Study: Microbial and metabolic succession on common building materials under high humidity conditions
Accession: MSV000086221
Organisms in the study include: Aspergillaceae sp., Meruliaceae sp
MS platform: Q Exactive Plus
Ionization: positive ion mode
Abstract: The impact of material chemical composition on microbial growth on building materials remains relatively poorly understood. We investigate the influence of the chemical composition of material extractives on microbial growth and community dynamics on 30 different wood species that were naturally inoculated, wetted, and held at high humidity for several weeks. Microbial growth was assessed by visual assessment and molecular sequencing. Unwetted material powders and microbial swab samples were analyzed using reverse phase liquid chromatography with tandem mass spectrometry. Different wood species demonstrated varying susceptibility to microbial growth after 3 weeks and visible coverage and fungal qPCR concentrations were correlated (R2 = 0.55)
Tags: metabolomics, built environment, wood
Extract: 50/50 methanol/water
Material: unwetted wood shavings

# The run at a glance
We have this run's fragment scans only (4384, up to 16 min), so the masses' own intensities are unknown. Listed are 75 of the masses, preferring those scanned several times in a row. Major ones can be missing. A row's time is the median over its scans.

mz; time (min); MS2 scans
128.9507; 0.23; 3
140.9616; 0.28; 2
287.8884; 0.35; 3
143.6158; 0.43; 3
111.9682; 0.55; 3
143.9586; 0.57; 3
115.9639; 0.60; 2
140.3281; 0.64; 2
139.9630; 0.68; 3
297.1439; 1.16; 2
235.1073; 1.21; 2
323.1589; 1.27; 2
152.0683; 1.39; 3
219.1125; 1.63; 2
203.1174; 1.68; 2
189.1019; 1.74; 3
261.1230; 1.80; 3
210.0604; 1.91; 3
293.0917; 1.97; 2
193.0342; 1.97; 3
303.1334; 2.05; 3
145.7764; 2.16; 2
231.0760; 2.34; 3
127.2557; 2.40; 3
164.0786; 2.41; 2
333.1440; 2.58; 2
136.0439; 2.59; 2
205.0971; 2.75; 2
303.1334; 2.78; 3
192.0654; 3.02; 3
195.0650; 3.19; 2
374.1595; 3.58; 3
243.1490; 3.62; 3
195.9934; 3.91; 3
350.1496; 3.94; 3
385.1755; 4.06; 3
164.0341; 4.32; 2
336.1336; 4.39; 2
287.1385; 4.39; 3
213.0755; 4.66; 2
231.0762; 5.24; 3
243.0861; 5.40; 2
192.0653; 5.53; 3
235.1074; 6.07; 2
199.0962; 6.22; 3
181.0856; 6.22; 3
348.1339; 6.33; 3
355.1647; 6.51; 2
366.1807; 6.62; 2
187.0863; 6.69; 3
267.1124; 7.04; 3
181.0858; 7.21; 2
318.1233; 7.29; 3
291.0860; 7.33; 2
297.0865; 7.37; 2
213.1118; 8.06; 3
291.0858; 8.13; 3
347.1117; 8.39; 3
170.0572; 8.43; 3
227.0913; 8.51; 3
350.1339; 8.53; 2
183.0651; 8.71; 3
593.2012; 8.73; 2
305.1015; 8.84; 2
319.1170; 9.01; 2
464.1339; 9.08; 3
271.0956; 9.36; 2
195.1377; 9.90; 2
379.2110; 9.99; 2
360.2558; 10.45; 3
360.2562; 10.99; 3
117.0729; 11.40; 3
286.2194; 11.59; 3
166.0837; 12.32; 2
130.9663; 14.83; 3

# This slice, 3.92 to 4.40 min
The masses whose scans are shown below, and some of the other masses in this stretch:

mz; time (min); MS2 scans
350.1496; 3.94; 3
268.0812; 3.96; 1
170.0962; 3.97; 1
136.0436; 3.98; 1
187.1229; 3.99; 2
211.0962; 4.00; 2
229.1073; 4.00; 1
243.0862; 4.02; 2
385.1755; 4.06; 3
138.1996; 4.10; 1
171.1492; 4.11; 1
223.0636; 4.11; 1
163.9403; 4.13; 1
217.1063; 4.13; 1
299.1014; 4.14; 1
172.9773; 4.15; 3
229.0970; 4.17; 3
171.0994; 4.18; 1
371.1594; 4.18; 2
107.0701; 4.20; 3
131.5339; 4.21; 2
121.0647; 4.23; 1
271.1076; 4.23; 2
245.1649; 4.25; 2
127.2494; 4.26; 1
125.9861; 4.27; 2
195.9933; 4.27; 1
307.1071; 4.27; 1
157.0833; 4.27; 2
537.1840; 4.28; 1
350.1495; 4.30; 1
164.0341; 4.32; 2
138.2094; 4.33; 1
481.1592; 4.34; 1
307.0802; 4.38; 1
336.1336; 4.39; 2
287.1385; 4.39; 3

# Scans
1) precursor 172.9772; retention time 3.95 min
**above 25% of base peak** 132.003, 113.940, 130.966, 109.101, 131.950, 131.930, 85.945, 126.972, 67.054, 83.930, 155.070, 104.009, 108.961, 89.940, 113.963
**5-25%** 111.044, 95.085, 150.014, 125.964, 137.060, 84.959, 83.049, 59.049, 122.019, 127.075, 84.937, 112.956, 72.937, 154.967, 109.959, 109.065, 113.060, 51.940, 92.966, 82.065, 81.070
Probably not a sample metabolite as such: iron adduct ion, FeC4H7NO3+.

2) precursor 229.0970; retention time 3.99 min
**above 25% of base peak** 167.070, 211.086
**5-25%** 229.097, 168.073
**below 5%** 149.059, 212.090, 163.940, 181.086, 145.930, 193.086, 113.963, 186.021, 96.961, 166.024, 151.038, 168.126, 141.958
Ion C13H13N2O2+, likely [M+H]+ of C13H12N2O2; structure open. Some main peaks are unassigned, so the spectrum may be mixed.

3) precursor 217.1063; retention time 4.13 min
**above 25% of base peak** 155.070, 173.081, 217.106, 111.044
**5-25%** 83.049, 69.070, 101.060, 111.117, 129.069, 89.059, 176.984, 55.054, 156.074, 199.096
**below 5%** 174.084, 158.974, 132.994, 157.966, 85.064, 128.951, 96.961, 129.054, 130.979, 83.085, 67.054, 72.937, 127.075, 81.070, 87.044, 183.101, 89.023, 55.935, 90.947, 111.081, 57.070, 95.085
Tentatively Lactone G (AA-DEG), O=C1CCCCC(=O)OCCOCCO1 (C10H16O5, [M+H]+).
Possible structures for C10H16O5 [M+H]+ (probability): 61% Lactone G (AA-DEG), O=C1CCCCC(=O)OCCOCCO1; 39% something else
Peak assignments: 217.106 precursor; 199.096 C10H15O4+ loss of H2O; 173.081 C8H13O4+ loss of C2H4O; 155.070 C8H11O3+ loss of C2H6O2; 111.117 C8H15+; 111.044 C6H7O2+; 101.060 C5H9O2+; 89.059 C4H9O2+; 85.064 C5H9O+; 83.049 C5H7O+; 69.070 C5H9+; 55.054 C4H7+

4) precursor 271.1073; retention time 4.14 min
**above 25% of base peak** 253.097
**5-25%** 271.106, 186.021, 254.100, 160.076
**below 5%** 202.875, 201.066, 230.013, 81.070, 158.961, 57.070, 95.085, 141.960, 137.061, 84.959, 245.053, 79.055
Ion C15H15N2O3+, likely [M+H]+ of C15H14N2O3; structure open.
Possible structures for C15H14N2O3 [M+H]+ (probability): 14% O=C(NCCc1c[nH]c2ccc(O)cc12)c1ccco1 (in silico); 6% Cn1c2c(c(=O)c3ccccc31)C(=O)N1CCCC21O; 80% something else
Peak assignments: 271.106 precursor; 253.097 C15H13N2O2+ loss of H2O; 160.076 C10H10NO+

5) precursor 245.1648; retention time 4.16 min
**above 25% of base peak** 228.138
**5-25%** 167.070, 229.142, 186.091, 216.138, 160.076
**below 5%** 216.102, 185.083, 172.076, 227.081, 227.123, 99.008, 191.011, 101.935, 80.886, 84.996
Ion C15H21N2O+, likely [M+H]+ of C15H20N2O; structure open.
Peak assignments: 228.138 C15H18NO+ loss of NH3; 216.138 C14H18NO+ loss of CH3N; 186.091 C12H12NO+ loss of C3H9N; 160.076 C10H10NO+ loss of C5H11N

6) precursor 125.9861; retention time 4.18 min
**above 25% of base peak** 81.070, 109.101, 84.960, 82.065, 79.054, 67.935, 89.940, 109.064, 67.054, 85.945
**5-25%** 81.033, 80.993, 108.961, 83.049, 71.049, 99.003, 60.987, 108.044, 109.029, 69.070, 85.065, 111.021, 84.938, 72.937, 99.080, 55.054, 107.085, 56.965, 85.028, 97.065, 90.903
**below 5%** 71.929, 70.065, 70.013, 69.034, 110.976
Unknown.

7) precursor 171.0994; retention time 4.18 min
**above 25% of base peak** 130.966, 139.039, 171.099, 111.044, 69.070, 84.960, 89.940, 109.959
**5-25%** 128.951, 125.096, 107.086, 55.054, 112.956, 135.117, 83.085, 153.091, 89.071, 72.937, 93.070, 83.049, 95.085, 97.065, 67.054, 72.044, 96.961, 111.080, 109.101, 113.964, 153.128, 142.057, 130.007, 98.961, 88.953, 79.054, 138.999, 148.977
Tentative composition C7H16NaO3+. This ion alone may not settle the call. Some main peaks are unassigned, so the spectrum may be mixed.

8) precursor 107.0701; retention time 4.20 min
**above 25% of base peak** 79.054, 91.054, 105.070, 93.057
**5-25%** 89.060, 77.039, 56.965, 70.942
The ion is C4H11O3+. Some main peaks are unassigned, so the spectrum may be mixed.

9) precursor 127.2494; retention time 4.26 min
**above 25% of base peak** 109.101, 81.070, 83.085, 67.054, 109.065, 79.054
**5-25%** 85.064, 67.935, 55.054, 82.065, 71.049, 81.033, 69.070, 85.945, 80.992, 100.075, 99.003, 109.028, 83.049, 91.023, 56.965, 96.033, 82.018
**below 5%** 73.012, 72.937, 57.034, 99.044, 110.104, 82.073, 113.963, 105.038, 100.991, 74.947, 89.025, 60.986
No annotation.

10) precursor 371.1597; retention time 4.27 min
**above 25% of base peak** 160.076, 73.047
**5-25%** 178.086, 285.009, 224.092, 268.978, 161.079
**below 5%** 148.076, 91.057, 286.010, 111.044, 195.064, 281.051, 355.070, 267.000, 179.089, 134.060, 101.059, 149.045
Ion C20H23N2O5+, likely [M+H]+ of C20H22N2O5; structure open.
Peak assignments: 224.092 C11H14NO4+; 178.086 C10H12NO2+; 160.076 C10H10NO+; 148.076 C9H10NO+

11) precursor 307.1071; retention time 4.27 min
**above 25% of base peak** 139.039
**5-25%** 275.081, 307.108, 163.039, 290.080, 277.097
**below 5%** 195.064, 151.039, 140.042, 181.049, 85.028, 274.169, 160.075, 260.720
Tentative composition C18H15N2O3+.
Peak assignments: 307.108 precursor; 290.080 C18H12NO3+ loss of NH3; 277.097 C17H13N2O2+ loss of CH2O; 275.081 C17H11N2O2+ loss of CH4O; 163.039 C9H7O3+; 151.039 C8H7O3+; 139.039 C7H7O3+

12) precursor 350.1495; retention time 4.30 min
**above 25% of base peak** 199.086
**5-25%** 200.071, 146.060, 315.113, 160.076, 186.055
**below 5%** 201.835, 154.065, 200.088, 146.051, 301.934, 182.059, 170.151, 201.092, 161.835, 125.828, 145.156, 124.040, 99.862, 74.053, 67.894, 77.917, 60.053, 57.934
Ion C20H20N3O3+, likely [M+H]+ of C20H19N3O3; structure open.
Peak assignments: 315.113 C20H15N2O2+ loss of H2O + NH3; 200.071 C12H10NO2+; 199.086 C12H11N2O+; 186.055 C11H8NO2+; 160.076 C10H10NO+; 154.065 C11H8N+; 146.060 C9H8NO+

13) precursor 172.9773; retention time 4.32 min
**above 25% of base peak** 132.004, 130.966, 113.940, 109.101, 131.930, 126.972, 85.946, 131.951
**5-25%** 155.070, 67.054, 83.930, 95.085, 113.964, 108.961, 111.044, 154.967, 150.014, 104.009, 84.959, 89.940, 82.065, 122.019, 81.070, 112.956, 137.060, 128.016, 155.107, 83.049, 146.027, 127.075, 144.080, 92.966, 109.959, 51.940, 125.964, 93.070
Probably not a sample metabolite as such: iron adduct ion, FeC4H7NO3+.

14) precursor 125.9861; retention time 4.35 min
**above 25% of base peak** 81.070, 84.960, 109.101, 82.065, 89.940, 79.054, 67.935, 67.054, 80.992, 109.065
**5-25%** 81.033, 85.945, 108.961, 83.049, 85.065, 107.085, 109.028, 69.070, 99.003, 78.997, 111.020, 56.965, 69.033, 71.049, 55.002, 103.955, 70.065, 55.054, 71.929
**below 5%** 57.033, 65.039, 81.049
Not annotated.

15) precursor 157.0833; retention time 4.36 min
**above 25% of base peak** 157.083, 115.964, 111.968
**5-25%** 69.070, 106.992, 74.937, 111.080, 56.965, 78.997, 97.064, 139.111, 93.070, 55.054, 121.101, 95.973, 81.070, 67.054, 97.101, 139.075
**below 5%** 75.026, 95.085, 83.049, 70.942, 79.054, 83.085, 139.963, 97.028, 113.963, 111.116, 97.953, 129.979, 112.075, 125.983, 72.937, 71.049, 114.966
The ion is C6H14NaO3+. This ion alone may not settle the call. Some main peaks are unassigned, so the spectrum may be mixed.

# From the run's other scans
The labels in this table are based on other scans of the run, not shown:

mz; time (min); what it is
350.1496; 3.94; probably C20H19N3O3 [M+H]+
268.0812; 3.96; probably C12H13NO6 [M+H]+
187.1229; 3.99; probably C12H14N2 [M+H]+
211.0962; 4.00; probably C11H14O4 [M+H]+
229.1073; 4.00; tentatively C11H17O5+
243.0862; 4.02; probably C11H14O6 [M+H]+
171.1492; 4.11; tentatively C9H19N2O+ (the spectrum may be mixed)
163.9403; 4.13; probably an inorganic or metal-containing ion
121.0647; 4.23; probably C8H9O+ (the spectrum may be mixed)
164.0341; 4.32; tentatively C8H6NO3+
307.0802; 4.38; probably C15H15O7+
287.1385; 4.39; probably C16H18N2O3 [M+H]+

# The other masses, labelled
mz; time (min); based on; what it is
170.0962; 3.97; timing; probably [M+H-NH3]+ of the molecule that gives 187.1229 (C12H14N2)
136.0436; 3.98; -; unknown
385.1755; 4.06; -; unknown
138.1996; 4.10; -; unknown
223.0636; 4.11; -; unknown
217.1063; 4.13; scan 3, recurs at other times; tentatively Lactone G (AA-DEG), C10H16O5 [M+H]+, usually a lab contaminant (perhaps background, or a peak's tail)
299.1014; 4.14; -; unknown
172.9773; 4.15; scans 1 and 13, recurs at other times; probably an iron adduct ion (perhaps background, or a peak's tail)
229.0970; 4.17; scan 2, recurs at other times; probably C13H12N2O2 [M+H]+ (the spectrum may be mixed) (perhaps background, or a peak's tail)
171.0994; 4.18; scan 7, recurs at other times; tentatively C7H16NaO3+ (the spectrum may be mixed) (perhaps background, or a peak's tail)
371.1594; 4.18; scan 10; probably C20H22N2O5 [M+H]+
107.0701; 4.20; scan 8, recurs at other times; probably C4H11O3+ (the spectrum may be mixed) (perhaps background, or a peak's tail)
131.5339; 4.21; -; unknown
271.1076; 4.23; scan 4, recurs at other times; probably C15H14N2O3 [M+H]+ (perhaps background, or a peak's tail)
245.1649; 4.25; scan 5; probably C15H20N2O [M+H]+
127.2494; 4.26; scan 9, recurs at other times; unknown (perhaps background, or a peak's tail)
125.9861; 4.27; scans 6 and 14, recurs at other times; unknown (perhaps background, or a peak's tail)
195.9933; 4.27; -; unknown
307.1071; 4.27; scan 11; tentatively C18H15N2O3+
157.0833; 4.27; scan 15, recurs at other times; probably C6H14NaO3+ (the spectrum may be mixed) (perhaps background, or a peak's tail)
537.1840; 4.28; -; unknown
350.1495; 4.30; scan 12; probably C20H19N3O3 [M+H]+
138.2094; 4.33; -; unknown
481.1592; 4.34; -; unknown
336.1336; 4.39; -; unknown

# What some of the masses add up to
- At 3.99 min, 2 masses probably come from one molecule, C12H14N2: 187.1229 [M+H]+ and 170.0962 [M+H-NH3]+.